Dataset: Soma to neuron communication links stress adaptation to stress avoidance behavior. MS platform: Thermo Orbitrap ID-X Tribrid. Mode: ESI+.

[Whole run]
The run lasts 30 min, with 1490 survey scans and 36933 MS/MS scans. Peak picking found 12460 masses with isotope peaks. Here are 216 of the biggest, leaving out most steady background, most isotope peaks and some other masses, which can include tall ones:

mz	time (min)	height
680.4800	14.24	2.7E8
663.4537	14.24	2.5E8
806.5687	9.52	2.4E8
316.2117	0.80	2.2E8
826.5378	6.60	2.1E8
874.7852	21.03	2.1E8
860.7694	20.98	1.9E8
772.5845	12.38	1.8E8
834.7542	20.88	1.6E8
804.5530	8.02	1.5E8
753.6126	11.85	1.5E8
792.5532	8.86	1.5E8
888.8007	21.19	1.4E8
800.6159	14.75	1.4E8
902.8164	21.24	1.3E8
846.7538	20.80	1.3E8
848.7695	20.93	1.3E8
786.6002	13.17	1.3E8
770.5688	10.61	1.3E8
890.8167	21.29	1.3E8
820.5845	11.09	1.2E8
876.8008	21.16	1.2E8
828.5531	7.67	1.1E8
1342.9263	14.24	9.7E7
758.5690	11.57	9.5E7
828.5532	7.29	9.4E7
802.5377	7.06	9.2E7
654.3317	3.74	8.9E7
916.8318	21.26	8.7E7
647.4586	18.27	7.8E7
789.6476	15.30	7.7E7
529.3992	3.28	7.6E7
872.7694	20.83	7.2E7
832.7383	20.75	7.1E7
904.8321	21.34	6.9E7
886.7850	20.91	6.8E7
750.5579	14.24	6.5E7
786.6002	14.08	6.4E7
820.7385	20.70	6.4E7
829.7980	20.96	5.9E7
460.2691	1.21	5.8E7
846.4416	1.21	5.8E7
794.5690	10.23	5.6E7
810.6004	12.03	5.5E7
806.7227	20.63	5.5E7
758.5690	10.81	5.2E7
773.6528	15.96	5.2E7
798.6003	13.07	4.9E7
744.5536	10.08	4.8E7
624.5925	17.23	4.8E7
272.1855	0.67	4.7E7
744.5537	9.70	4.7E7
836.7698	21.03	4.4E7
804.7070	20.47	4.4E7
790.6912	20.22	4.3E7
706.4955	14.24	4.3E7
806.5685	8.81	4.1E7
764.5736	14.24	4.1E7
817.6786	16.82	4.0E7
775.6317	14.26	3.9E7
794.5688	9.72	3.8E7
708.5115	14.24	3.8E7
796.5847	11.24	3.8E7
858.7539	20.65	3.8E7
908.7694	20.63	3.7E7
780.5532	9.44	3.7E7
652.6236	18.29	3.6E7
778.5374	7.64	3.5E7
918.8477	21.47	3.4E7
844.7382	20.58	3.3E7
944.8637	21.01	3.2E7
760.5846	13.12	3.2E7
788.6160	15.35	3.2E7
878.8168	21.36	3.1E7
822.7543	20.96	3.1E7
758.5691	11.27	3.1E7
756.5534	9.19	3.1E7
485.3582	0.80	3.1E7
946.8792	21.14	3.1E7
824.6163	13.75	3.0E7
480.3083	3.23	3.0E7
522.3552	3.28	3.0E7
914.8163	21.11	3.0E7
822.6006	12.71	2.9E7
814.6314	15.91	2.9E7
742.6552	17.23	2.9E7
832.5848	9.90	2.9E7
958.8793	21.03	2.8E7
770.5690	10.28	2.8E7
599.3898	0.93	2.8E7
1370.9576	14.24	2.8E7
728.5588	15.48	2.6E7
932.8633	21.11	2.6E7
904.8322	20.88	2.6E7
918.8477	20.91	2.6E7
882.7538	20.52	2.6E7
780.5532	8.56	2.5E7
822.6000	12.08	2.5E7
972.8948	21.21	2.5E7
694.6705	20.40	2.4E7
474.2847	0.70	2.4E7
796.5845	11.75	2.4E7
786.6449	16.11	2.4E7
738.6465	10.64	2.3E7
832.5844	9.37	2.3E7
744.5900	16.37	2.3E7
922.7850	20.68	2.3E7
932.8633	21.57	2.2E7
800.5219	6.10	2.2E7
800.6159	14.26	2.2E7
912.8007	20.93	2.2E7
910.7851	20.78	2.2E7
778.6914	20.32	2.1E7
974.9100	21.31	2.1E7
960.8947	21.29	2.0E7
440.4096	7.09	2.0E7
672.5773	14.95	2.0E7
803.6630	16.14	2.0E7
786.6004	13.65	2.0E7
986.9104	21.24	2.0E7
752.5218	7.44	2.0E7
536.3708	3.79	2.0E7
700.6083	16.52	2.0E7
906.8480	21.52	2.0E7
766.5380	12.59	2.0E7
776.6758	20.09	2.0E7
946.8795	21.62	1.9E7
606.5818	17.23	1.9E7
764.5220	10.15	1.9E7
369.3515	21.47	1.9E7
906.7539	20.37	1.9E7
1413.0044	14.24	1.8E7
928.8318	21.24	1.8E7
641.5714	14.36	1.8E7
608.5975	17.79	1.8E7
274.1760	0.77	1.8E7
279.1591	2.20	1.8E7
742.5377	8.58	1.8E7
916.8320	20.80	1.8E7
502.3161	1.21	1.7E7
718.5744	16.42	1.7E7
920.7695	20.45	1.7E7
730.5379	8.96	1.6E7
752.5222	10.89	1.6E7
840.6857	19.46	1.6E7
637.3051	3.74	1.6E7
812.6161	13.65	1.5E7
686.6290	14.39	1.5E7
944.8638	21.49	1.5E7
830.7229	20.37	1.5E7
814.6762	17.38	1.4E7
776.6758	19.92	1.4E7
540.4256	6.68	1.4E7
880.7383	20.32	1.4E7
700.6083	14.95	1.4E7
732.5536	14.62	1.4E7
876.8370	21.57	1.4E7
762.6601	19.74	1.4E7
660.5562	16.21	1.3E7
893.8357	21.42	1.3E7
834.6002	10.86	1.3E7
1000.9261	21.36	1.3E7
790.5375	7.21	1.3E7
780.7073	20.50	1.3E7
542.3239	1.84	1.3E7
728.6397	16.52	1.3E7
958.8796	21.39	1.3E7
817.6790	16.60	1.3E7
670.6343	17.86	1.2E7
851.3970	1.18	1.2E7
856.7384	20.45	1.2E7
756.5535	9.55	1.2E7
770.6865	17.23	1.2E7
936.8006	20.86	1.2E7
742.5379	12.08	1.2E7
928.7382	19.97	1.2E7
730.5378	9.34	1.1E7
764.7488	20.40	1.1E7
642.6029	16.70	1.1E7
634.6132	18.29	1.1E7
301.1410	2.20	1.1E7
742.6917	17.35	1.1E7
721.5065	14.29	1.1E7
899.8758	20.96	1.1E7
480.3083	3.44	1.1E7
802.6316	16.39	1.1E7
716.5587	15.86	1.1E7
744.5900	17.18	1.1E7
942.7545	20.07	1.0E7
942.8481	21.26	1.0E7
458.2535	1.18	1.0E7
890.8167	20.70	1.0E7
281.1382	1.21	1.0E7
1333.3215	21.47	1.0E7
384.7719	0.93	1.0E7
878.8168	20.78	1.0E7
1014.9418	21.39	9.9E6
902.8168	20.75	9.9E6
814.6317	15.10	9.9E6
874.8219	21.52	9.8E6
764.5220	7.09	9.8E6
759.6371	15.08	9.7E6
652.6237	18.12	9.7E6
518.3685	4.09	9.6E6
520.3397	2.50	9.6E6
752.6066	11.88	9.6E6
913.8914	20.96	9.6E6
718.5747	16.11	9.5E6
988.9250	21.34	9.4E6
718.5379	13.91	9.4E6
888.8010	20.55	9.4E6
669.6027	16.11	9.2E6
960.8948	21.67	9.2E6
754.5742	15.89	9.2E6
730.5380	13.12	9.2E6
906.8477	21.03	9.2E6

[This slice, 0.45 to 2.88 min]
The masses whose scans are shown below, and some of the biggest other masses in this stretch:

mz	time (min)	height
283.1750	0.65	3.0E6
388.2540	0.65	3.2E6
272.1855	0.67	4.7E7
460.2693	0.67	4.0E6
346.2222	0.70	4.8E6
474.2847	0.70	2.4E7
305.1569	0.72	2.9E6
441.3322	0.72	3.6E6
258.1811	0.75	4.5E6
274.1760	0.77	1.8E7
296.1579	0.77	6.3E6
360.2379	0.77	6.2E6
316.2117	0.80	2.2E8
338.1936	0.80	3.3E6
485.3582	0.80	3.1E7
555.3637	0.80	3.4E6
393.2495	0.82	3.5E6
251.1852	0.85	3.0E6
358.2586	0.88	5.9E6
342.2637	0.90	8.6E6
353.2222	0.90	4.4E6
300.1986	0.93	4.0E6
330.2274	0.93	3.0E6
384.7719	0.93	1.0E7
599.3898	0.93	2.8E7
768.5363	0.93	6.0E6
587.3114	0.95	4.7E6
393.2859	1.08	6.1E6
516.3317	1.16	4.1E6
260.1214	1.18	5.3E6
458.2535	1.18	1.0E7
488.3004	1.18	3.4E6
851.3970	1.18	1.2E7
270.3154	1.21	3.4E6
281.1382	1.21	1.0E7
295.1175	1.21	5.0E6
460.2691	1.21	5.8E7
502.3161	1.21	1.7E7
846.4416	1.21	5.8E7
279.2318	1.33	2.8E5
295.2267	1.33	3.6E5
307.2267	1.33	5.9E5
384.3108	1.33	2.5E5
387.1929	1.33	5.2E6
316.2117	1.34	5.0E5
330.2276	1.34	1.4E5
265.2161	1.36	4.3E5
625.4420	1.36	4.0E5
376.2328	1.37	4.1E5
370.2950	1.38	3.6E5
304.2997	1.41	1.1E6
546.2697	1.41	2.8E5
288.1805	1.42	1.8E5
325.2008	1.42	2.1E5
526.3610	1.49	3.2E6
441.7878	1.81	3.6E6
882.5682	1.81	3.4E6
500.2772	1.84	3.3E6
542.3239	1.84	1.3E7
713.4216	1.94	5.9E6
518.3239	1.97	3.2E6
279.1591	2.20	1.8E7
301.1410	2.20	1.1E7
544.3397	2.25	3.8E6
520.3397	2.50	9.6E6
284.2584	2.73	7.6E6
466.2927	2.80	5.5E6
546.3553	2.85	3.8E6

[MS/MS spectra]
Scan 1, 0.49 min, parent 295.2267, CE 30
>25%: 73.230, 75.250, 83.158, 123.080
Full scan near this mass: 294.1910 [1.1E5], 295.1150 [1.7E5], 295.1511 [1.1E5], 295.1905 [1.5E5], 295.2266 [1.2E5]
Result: Composition C18H31O3+; not identified further. This scan alone may not settle the call. The spectrum may be mixed.

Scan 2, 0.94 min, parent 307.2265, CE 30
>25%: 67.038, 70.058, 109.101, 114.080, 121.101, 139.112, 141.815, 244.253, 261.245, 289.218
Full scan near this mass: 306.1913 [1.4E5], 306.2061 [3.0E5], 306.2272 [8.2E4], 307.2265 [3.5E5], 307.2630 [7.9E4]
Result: Tentative composition C19H31O3+.

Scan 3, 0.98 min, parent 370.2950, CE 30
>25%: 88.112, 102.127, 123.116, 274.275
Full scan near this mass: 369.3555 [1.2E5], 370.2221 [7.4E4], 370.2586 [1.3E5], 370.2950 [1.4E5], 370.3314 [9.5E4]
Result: Composition C21H40NO4+; not identified further. Estimated probability 0.93.

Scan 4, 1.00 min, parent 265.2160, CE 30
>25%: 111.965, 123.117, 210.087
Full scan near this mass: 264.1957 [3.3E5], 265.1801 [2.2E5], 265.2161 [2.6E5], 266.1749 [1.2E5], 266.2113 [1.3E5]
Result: Composition C17H29O2+; not identified further. This ion alone may not settle the call. The spectrum may be mixed.

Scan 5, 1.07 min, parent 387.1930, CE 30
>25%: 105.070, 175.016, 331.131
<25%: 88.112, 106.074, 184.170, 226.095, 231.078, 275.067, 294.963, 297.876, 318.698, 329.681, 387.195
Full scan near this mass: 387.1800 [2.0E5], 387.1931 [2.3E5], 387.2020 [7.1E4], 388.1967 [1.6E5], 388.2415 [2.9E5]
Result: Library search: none. Formula: undetermined. Mass differences fit C4H8 to 331.131. Small ions: 105.070 C8H9+. The spectrum may be mixed.

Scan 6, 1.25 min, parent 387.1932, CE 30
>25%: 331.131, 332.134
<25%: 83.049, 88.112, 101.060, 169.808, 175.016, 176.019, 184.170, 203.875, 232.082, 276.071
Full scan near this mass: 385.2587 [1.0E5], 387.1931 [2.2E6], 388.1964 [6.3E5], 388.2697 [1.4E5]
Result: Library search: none. Formula: undetermined. Small ions: 101.060 C5H9O2+, 88.112 C5H14N+, 83.049 C5H7O+.

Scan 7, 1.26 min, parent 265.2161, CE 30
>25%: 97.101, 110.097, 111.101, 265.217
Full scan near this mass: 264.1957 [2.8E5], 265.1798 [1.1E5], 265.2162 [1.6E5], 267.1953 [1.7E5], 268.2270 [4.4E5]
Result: Composition C17H29O2+; not identified further. This scan alone may not settle the call.

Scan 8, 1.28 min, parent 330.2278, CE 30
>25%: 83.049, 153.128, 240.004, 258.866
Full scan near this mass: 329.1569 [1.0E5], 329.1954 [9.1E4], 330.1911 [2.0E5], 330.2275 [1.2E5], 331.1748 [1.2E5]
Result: Tentative composition C17H32NO5+. Estimated probability 0.67. The spectrum may be mixed.

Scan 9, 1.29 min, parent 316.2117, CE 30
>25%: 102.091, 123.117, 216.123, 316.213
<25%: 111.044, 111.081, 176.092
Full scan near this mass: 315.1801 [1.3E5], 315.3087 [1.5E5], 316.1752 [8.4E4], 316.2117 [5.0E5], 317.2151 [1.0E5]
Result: Tentatively COC(=O)CCC(=O)OCCN1C(C)(C)CC(O)CC1(C)C (C16H29NO5, [M+H]+). Estimated probability 0.59.
Candidates for C16H29NO5 [M+H]+, with the chance of each: COC(=O)CCC(=O)OCCN1C(C)(C)CC(O)CC1(C)C: 59%; C=C(CC(=O)OC)OOCCN1C(C)(C)CC(O)CC1(C)C: 7%; COC(=O)CCC(=O)OCCN1C(C)(C)CCC(O)C1(C)C: 5%; other: 29%

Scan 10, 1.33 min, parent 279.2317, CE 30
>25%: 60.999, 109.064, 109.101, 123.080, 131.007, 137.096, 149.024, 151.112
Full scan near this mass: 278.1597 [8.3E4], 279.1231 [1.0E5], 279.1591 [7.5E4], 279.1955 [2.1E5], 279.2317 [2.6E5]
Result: Composition C18H31O2+; not identified further. This ion alone may not settle the call. Estimated probability 0.98. The spectrum may be mixed.

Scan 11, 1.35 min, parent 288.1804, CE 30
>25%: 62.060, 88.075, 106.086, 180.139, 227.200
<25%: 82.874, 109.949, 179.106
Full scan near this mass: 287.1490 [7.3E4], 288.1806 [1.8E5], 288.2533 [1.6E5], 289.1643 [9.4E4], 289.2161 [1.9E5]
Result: Composition C14H26NO5+; not identified further. This scan alone may not settle the call. Estimated probability 0.96. The spectrum may be mixed.

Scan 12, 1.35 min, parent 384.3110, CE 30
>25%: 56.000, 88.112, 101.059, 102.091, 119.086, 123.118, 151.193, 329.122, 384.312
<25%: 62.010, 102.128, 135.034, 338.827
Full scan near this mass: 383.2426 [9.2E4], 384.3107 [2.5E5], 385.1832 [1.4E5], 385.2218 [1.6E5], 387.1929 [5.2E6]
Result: Tentative composition C22H42NO4+. This scan alone may not settle the call. Estimated probability 0.88. The spectrum may be mixed.

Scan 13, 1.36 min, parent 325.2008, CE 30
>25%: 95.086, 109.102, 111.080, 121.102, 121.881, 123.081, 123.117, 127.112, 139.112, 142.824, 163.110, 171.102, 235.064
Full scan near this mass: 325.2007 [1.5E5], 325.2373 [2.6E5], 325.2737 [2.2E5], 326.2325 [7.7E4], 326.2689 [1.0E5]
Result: Ion C18H29O5+, likely [M+H]+ of C18H28O5; structure open. This scan alone may not settle the call. Estimated probability 0.73. The spectrum may be mixed.
Candidates for C18H28O5 [M+H]+, with the chance of each: Hymeglusin, CC(=CC(=O)O)C=C(C)CC(C)CCCCC1OC(=O)C1CO: 21%; CC(C)=CCCC(C)=CCCC(C)=CCOC(C(=O)O)C(=O)O: 5%; CC1CCC(O)(C(C)C)C2C=C(COC(=O)CC(=O)O)CCC12: 3%; other: 71%

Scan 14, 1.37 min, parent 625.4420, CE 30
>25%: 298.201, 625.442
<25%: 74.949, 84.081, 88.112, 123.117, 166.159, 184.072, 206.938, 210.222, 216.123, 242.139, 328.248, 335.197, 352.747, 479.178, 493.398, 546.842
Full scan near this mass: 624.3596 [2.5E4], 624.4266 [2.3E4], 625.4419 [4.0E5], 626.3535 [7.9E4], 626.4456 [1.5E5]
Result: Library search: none. Formula: undetermined. Mass differences fit C5H8O4 to 493.398. Small ions: 88.112 C5H14N+, 84.081 C5H10N+. Commonly read as 84.081 (lysine or pipecolate immonium), though other structures fit.

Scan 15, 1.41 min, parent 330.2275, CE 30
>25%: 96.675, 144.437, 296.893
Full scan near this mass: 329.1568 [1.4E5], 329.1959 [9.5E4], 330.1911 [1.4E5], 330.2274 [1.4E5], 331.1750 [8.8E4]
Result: Tentative composition C17H32NO5+. This scan alone may not settle the call. Much of the strong signal is not assigned to this ion. The spectrum may be mixed.

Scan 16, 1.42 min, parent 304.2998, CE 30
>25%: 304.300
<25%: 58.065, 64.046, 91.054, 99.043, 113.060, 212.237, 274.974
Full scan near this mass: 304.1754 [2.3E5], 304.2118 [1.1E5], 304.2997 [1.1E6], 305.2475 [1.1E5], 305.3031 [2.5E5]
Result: [M]+ of C21H38N: Benzododecinium, CCCCCCCCCCCC[N+](C)(C)Cc1ccccc1, or an isomer much like it. Estimated probability 0.92.

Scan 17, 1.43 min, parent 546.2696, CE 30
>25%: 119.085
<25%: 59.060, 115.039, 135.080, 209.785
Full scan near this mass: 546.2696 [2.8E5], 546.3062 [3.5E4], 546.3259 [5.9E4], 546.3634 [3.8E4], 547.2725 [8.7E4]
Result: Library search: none. Formula: undetermined. Small ions: 135.080 C9H11O+, 119.085 C9H11+, 115.039 C5H7O3+.

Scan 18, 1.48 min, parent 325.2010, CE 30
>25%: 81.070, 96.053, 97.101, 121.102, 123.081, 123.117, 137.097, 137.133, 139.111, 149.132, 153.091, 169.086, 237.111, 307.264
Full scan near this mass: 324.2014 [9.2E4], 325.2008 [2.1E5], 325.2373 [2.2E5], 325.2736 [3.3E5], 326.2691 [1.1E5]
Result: Ion C18H29O5+, likely [M+H]+ of C18H28O5; structure open. This scan alone may not settle the call. Estimated probability 0.73. The spectrum may be mixed.
Candidates for C18H28O5 [M+H]+, with the chance of each: Hymeglusin, CC(=CC(=O)O)C=C(C)CC(C)CCCCC1OC(=O)C1CO: 21%; CC(C)=CCCC(C)=CCCC(C)=CCOC(C(=O)O)C(=O)O: 5%; CC1CCC(O)(C(C)C)C2C=C(COC(=O)CC(=O)O)CCC12: 3%; other: 71%

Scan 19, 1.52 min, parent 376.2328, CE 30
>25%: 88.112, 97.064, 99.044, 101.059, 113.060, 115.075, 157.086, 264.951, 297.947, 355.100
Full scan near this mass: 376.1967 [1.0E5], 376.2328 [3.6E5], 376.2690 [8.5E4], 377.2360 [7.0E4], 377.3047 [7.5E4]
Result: Tentative composition C18H34NO7+. Estimated probability 0.79.

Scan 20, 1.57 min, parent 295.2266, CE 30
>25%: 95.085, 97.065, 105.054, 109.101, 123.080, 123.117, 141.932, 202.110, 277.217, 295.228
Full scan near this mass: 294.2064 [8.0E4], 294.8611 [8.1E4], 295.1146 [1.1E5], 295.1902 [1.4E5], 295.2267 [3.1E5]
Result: Composition C18H31O3+; not identified further. Estimated probability 0.95.

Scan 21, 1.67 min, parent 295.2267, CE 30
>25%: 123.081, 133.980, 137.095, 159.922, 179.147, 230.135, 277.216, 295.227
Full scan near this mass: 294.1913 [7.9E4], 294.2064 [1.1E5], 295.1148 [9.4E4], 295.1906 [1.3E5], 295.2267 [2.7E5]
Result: Composition C18H31O3+; not identified further. Estimated probability 0.99.

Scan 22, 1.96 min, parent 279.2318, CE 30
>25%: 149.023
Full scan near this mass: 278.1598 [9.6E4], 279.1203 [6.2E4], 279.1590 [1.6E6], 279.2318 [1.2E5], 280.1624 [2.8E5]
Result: Composition C18H31O2+; not identified further. This scan alone may not settle the call. Much of the strong signal is not assigned to this ion. The spectrum may be mixed.

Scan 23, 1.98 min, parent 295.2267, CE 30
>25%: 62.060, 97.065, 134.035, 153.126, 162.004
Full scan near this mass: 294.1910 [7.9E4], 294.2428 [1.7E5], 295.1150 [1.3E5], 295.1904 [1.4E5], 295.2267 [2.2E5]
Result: Composition C18H31O3+; not identified further. This scan alone may not settle the call. The spectrum may be mixed.

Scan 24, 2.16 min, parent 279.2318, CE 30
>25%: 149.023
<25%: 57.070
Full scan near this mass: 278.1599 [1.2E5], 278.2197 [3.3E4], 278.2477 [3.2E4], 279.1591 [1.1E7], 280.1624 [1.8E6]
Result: Composition C18H31O2+; not identified further. This scan alone may not settle the call. Much of the strong signal is not assigned to this ion. The spectrum may be mixed.

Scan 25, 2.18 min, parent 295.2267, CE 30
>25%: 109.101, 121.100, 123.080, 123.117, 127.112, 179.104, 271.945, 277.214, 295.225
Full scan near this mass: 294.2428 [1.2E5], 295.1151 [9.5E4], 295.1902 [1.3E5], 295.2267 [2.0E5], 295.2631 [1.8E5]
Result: Ion C18H31O3+, likely [M+H]+ of C18H30O3; structure open. Estimated probability 0.79. The spectrum may be mixed.

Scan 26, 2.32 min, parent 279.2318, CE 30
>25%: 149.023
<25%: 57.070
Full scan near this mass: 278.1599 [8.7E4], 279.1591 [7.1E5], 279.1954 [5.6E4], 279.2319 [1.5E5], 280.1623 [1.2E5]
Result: Tentative composition C18H31O2+. This scan alone may not settle the call. Much of the strong signal is not assigned to this ion. The spectrum may be mixed.

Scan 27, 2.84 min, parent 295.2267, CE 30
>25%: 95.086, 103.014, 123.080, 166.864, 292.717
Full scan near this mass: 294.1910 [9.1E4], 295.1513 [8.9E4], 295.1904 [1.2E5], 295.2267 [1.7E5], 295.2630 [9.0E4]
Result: Composition C18H31O3+; not identified further. The spectrum may be mixed.

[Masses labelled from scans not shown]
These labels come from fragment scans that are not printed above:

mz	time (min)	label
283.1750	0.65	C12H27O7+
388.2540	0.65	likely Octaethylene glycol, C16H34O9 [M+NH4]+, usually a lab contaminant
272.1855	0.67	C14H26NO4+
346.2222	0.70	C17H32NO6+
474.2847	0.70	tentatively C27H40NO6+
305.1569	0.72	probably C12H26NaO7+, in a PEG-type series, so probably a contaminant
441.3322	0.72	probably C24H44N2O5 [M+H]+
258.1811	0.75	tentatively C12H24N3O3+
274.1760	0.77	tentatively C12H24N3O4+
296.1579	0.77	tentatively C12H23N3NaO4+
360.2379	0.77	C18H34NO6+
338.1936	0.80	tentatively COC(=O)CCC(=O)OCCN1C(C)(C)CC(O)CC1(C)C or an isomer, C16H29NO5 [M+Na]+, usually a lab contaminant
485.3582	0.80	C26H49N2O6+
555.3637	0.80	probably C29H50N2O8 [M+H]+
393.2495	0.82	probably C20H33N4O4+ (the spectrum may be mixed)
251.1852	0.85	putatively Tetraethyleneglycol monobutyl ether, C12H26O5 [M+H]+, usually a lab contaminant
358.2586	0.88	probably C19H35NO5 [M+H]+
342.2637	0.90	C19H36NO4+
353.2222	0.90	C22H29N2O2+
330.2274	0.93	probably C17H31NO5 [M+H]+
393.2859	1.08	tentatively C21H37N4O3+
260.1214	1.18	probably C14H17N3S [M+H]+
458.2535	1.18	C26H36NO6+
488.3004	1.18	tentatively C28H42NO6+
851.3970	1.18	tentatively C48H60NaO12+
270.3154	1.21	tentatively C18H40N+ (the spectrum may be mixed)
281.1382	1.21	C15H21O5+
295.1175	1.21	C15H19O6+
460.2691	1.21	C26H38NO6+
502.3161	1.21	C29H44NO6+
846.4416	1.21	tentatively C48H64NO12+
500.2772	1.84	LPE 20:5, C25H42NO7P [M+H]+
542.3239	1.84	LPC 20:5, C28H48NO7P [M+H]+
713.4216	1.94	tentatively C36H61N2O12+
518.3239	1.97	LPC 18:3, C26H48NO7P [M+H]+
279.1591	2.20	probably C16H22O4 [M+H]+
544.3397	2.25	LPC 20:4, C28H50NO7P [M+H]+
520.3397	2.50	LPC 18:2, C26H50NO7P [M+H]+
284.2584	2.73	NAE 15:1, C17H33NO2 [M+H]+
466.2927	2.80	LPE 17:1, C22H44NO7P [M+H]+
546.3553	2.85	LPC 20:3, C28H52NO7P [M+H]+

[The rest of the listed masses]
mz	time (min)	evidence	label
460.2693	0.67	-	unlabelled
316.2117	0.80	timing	probably [M+H]+ of the molecule that gives 338.1936 (tentatively COC(=O)CCC(=O)OCCN1C(C)(C)CC(O)CC1(C)C or an isomer), usually a lab contaminant
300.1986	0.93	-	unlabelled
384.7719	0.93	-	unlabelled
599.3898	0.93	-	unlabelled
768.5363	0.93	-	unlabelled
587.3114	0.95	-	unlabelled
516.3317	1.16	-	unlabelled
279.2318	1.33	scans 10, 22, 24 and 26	probably C18H31O2+ (the spectrum may be mixed)
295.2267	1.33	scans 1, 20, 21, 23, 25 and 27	probably C18H30O3 [M+H]+ (the spectrum may be mixed)
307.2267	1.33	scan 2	tentatively C19H31O3+
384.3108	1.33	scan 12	tentatively C22H42NO4+ (the spectrum may be mixed)
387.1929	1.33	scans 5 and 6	unlabelled
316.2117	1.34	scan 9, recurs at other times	tentatively COC(=O)CCC(=O)OCCN1C(C)(C)CC(O)CC1(C)C, C16H29NO5 [M+H]+, usually a lab contaminant (perhaps background, or a peak's tail)
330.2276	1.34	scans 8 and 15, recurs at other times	tentatively C17H32NO5+ (the spectrum may be mixed) (perhaps background, or a peak's tail)
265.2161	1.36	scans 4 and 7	probably C17H29O2+ (the spectrum may be mixed)
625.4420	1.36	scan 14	unlabelled
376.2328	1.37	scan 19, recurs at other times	tentatively C18H34NO7+ (perhaps background, or a peak's tail)
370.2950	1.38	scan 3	C21H40NO4+
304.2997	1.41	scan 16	Benzododecinium or an isomer, C21H38N [M]+, usually a lab contaminant
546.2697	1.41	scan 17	unlabelled
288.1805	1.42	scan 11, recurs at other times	probably C14H26NO5+ (the spectrum may be mixed) (perhaps background, or a peak's tail)
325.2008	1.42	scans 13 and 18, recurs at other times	probably C18H28O5 [M+H]+ (the spectrum may be mixed) (perhaps background, or a peak's tail)
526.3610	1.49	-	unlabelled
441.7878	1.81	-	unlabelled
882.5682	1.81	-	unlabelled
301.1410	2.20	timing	probably [M+Na]+ of the molecule that gives 279.1591 (C16H22O4)

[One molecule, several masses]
- At 0.80 min, 2 masses probably come from one molecule, tentatively COC(=O)CCC(=O)OCCN1C(C)(C)CC(O)CC1(C)C or an isomer (C16H29NO5), usually a lab contaminant: 338.1936 [M+Na]+ and 316.2117 [M+H]+.
- At 2.20 min, 2 masses probably come from one molecule, C16H22O4: 279.1591 [M+H]+ and 301.1410 [M+Na]+.